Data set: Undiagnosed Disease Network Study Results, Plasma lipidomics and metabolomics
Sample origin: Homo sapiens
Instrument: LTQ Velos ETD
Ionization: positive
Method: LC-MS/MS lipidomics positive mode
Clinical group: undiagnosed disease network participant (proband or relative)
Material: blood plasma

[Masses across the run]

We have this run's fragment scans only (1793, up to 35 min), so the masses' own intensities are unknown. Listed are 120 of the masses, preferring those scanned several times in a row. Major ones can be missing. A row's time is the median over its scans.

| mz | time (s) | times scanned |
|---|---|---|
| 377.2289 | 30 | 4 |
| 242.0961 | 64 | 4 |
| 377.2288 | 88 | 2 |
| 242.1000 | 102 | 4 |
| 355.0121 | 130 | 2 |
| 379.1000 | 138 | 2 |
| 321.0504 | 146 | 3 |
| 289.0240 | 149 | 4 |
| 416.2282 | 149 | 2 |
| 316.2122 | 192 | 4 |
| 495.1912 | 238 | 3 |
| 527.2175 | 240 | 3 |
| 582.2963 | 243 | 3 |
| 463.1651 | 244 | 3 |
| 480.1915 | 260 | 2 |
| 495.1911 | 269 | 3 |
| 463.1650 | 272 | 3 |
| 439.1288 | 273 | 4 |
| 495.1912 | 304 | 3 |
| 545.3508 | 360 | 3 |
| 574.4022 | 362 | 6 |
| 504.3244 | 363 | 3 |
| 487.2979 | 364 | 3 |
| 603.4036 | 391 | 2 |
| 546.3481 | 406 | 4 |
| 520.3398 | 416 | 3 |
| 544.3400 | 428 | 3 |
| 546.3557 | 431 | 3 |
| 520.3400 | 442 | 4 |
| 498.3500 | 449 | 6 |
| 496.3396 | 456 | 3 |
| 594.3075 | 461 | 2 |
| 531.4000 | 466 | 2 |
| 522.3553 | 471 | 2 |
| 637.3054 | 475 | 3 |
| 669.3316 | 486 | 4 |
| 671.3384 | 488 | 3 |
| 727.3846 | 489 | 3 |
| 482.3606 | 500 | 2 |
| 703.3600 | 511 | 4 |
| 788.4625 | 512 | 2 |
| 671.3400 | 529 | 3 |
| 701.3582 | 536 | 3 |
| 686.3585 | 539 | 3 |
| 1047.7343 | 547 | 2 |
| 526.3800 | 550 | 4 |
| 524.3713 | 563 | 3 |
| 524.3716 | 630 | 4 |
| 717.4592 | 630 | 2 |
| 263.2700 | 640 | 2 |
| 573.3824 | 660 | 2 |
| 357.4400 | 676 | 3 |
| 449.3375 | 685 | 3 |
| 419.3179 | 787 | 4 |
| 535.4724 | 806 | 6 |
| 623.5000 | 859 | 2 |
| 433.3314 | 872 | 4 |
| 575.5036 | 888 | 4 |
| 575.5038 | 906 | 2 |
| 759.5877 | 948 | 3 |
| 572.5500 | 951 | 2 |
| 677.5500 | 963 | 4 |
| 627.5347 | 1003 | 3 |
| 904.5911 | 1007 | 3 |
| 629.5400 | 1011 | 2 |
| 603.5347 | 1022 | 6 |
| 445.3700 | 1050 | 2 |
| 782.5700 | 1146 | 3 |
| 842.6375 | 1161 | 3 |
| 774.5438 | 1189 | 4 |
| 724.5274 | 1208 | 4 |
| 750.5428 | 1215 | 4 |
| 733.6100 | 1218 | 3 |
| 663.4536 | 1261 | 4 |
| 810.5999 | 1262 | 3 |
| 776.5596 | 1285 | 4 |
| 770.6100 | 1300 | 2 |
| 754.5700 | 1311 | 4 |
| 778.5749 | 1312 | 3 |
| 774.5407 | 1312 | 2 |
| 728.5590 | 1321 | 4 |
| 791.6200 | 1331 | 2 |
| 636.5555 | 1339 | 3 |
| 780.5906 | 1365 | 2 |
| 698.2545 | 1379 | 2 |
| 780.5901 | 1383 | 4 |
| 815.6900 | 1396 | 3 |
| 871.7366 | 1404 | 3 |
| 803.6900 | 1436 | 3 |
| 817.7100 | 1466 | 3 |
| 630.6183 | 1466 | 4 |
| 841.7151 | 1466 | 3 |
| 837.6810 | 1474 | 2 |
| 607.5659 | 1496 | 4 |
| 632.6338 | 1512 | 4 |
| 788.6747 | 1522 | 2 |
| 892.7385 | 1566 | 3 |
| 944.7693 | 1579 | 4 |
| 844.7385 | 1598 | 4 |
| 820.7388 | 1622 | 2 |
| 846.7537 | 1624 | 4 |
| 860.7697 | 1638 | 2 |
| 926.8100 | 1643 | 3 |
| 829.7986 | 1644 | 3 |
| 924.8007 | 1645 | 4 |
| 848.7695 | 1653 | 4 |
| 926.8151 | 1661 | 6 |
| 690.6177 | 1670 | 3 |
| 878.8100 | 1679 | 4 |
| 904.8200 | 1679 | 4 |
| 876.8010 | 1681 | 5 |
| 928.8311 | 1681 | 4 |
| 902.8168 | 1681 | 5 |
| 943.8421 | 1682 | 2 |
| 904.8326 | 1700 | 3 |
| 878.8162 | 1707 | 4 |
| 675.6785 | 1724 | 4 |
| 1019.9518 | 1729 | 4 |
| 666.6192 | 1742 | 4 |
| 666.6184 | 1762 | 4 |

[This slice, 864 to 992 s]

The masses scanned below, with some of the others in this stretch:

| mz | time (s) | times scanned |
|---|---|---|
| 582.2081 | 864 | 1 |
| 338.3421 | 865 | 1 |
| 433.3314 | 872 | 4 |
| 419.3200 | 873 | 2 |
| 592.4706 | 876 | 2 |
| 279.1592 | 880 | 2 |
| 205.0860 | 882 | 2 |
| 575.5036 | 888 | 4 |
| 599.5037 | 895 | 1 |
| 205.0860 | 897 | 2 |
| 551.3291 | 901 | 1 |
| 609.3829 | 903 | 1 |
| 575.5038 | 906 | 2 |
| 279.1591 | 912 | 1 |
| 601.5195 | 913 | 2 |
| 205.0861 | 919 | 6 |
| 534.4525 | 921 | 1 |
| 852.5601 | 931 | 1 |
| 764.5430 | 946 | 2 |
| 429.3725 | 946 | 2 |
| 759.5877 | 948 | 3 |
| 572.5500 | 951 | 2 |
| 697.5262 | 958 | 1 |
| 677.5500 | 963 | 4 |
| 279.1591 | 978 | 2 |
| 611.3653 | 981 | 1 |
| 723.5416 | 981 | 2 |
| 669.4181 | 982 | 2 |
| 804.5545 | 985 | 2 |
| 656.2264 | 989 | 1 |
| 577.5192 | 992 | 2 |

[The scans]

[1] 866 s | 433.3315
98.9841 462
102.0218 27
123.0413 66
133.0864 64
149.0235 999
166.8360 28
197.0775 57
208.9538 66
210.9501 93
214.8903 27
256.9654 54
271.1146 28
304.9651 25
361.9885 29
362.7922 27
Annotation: Tentative composition C27H45O4+.
Structure candidates for C27H44O4 [M+H]+, most likely first: 2-O-decyl 1-O-nonyl benzene-1,2-dicarboxylate, CCCCCCCCCCOC(=O)c1ccccc1C(=O)OCCCCCCCCC (16%); something else (84%)
Peak formulas, by exact mass: 149.0235: C8H5O3+

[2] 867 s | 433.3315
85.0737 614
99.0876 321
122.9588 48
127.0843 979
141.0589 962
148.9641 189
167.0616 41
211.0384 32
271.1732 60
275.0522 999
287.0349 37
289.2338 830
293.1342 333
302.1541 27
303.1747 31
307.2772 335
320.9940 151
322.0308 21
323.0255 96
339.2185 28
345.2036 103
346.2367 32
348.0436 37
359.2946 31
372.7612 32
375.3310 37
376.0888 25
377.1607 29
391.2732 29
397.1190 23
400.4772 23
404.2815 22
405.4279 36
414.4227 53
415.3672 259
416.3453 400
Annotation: Tentative composition C27H45O4+. A better scan would help confirm this. Much of the strong signal is not assigned to this ion.

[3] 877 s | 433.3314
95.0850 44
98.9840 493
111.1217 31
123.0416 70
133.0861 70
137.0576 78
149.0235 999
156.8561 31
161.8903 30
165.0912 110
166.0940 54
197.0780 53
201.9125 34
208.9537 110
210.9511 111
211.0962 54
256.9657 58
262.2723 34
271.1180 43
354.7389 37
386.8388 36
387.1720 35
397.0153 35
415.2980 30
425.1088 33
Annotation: Tentative composition C27H45O4+.
Structure candidates for C27H44O4 [M+H]+, most likely first: 2-O-decyl 1-O-nonyl benzene-1,2-dicarboxylate, CCCCCCCCCCOC(=O)c1ccccc1C(=O)OCCCCCCCCC (16%); something else (84%)
Peak formulas, by exact mass: 95.0850: C7H11+; 149.0235: C8H5O3+; 165.0912: C10H13O2+; 211.0962: C11H15O4+

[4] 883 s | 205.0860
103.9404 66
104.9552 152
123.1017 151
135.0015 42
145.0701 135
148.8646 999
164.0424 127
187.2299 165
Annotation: Tentative composition C12H13O3+. A better scan would help confirm this. Much of the strong signal is not assigned to this ion.

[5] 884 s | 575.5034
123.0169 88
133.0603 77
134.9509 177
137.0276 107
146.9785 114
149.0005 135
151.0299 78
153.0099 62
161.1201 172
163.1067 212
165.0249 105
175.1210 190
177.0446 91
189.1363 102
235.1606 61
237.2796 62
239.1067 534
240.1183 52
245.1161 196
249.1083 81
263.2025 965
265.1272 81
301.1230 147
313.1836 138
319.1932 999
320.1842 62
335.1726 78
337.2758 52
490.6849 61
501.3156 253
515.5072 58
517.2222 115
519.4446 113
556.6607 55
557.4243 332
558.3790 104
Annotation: Ion formula C37H67O4+; adduct and structure open. A better scan would help confirm this. Much of the strong signal is not assigned to this ion.

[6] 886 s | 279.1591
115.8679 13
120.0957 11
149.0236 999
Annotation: C16H23O4+; most likely C16H22O4 as [M+H]+. No structure assigned. Class: Benzene and substituted derivatives.
Structure candidates for C16H22O4 [M+H]+, most likely first: Dibutyl phthalate, CCCCOC(=O)c1ccccc1C(=O)OCCCC (27%); Diisobutyl phthalate, CC(C)COC(=O)c1ccccc1C(=O)OCC(C)C (7%); Octyl hydrogen phthalate, CCCCCCCCOC(=O)c1ccccc1C(=O)O (6%); something else (60%)
Peak formulas, by exact mass: 149.0236: C8H5O3+ (loss of C8H18O)

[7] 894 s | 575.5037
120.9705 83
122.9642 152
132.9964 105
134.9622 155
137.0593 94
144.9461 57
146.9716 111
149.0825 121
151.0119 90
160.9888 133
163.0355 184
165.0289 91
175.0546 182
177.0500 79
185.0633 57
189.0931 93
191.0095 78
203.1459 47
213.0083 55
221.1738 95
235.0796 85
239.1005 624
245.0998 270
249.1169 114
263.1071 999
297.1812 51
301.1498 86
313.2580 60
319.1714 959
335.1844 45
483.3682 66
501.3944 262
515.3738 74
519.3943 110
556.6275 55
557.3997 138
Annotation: Ion formula C37H67O4+; adduct and structure open. A better scan would help confirm this. Much of the strong signal is not assigned to this ion.

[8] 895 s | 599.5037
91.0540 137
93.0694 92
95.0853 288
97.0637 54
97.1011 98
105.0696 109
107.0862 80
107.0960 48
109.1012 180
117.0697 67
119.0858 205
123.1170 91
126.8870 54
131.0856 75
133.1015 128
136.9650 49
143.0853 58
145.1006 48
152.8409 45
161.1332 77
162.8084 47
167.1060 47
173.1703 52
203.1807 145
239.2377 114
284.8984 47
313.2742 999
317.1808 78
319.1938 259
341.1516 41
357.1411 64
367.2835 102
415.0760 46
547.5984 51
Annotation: Tentative composition C39H67O4+. Class: Glycerolipids.
Peak formulas, by exact mass: 91.0540: C7H7+; 93.0694: C7H9+; 95.0853: C7H11+; 97.1011: C7H13+; 105.0696: C8H9+; 107.0862: C8H11+; 109.1012: C8H13+; 117.0697: C9H9+; 119.0858: C9H11+; 123.1170: C9H15+; 131.0856: C10H11+; 133.1015: C10H13+; 143.0853: C11H11+; 145.1006: C11H13+; 161.1332: C12H17+; 167.1060: C10H15O2+; 239.2377: C16H31O+; 313.2742: C19H37O3+; 367.2835: C22H39O4+

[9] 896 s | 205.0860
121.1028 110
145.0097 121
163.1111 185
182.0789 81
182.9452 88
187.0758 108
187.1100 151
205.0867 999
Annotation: Tentative composition C12H13O3+. A better scan would help confirm this.

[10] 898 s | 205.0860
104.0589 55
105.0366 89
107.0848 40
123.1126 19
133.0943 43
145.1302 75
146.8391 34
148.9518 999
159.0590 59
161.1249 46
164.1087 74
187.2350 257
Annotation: Tentative composition C12H13O3+. A better scan would help confirm this. Much of the strong signal is not assigned to this ion.

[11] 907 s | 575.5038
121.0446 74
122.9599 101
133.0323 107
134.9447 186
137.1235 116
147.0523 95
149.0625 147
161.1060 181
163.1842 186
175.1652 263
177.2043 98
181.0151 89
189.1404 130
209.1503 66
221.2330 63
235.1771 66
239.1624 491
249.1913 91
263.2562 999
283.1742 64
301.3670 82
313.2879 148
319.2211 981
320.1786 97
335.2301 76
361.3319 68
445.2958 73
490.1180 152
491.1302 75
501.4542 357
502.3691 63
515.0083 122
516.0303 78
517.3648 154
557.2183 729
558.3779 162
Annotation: Ion formula C37H67O4+; adduct and structure open. A better scan would help confirm this. Much of the strong signal is not assigned to this ion.

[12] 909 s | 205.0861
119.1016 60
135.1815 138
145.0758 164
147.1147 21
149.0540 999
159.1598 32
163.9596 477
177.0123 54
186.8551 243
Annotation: Ion formula C12H13O3+; adduct and structure open. A better scan would help confirm this. Much of the strong signal is not assigned to this ion.

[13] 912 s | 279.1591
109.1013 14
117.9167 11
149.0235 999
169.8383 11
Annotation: C16H23O4+; most likely C16H22O4 as [M+H]+. No structure assigned. Class: Benzene and substituted derivatives.
Structure candidates for C16H22O4 [M+H]+, most likely first: Dibutyl phthalate, CCCCOC(=O)c1ccccc1C(=O)OCCCC (32%); Diisobutyl phthalate, CC(C)COC(=O)c1ccccc1C(=O)OCC(C)C (5%); Octyl hydrogen phthalate, CCCCCCCCOC(=O)c1ccccc1C(=O)O (5%); something else (58%)
Peak formulas, by exact mass: 149.0235: C8H5O3+ (loss of C8H18O)

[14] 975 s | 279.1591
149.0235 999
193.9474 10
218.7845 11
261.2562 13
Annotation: C16H23O4+; most likely C16H22O4 as [M+H]+. No structure assigned. Class: Benzene and substituted derivatives.
Structure candidates for C16H22O4 [M+H]+, most likely first: Dibutyl phthalate, CCCCOC(=O)c1ccccc1C(=O)OCCCC (27%); Diisobutyl phthalate, CC(C)COC(=O)c1ccccc1C(=O)OCC(C)C (7%); Octyl hydrogen phthalate, CCCCCCCCOC(=O)c1ccccc1C(=O)O (6%); something else (60%)
Peak formulas, by exact mass: 149.0235: C8H5O3+ (loss of C8H18O)

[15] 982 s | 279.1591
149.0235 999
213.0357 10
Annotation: C16H23O4+; most likely C16H22O4 as [M+H]+. No structure assigned. Class: Benzene and substituted derivatives.
Structure candidates for C16H22O4 [M+H]+, most likely first: Dibutyl phthalate, CCCCOC(=O)c1ccccc1C(=O)OCCCC (31%); Diisobutyl phthalate, CC(C)COC(=O)c1ccccc1C(=O)OCC(C)C (8%); Octyl hydrogen phthalate, CCCCCCCCOC(=O)c1ccccc1C(=O)O (6%); MEHP, CCCCC(CC)COC(=O)c1ccccc1C(=O)O (5%); something else (50%)
Peak formulas, by exact mass: 149.0235: C8H5O3+ (loss of C8H18O)

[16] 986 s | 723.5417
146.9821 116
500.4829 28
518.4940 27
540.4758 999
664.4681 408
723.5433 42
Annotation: Tentatively the lipid SM 34:2;O2 (C39H77N2O6P, [M+Na]+).
Peak formulas, by exact mass: 146.9821: C2H5NaO4P+; 664.4681: C36H68NNaO6P+ (loss of C3H9N); 723.5433: C39H77N2NaO6P+ precursor

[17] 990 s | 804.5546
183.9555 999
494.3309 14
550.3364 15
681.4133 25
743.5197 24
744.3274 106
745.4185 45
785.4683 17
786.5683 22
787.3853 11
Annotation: Tentative composition C46H79NO8P+. A better scan would help confirm this.

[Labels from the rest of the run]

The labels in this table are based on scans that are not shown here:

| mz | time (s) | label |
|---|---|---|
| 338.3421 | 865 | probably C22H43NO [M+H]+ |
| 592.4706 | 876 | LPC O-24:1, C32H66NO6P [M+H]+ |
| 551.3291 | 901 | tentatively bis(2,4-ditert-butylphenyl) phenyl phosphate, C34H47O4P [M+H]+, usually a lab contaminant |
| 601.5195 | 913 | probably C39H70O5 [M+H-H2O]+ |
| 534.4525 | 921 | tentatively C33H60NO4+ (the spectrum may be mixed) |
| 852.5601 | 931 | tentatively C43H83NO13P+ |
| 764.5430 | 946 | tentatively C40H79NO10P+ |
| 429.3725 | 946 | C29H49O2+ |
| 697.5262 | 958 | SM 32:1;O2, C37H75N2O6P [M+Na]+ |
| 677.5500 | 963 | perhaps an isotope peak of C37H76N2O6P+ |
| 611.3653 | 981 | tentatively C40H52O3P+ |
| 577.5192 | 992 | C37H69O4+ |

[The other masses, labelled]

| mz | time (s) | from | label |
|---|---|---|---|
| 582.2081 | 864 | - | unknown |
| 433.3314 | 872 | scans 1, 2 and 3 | tentatively C27H45O4+ |
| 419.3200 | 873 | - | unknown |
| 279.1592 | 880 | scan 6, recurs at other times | probably C16H22O4 [M+H]+ (perhaps background, or a peak's tail) |
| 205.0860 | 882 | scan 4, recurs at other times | tentatively C12H13O3+ (the spectrum may be mixed) (perhaps background, or a peak's tail) |
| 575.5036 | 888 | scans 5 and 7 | probably C37H67O4+ (the spectrum may be mixed) |
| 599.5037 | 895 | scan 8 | tentatively C39H67O4+ |
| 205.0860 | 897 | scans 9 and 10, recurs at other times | tentatively C12H13O3+ (perhaps background, or a peak's tail) |
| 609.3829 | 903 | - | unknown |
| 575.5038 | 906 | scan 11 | probably C37H67O4+ (the spectrum may be mixed) |
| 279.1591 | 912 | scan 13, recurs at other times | probably C16H22O4 [M+H]+ (perhaps background, or a peak's tail) |
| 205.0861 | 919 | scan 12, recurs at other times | probably C12H13O3+ (the spectrum may be mixed) (perhaps background, or a peak's tail) |
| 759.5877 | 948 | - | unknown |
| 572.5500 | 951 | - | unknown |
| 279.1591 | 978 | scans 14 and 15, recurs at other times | probably C16H22O4 [M+H]+ (perhaps background, or a peak's tail) |
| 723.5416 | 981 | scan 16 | tentatively SM 34:2;O2, C39H77N2O6P [M+Na]+ |
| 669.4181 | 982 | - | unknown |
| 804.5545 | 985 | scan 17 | tentatively C46H79NO8P+ |
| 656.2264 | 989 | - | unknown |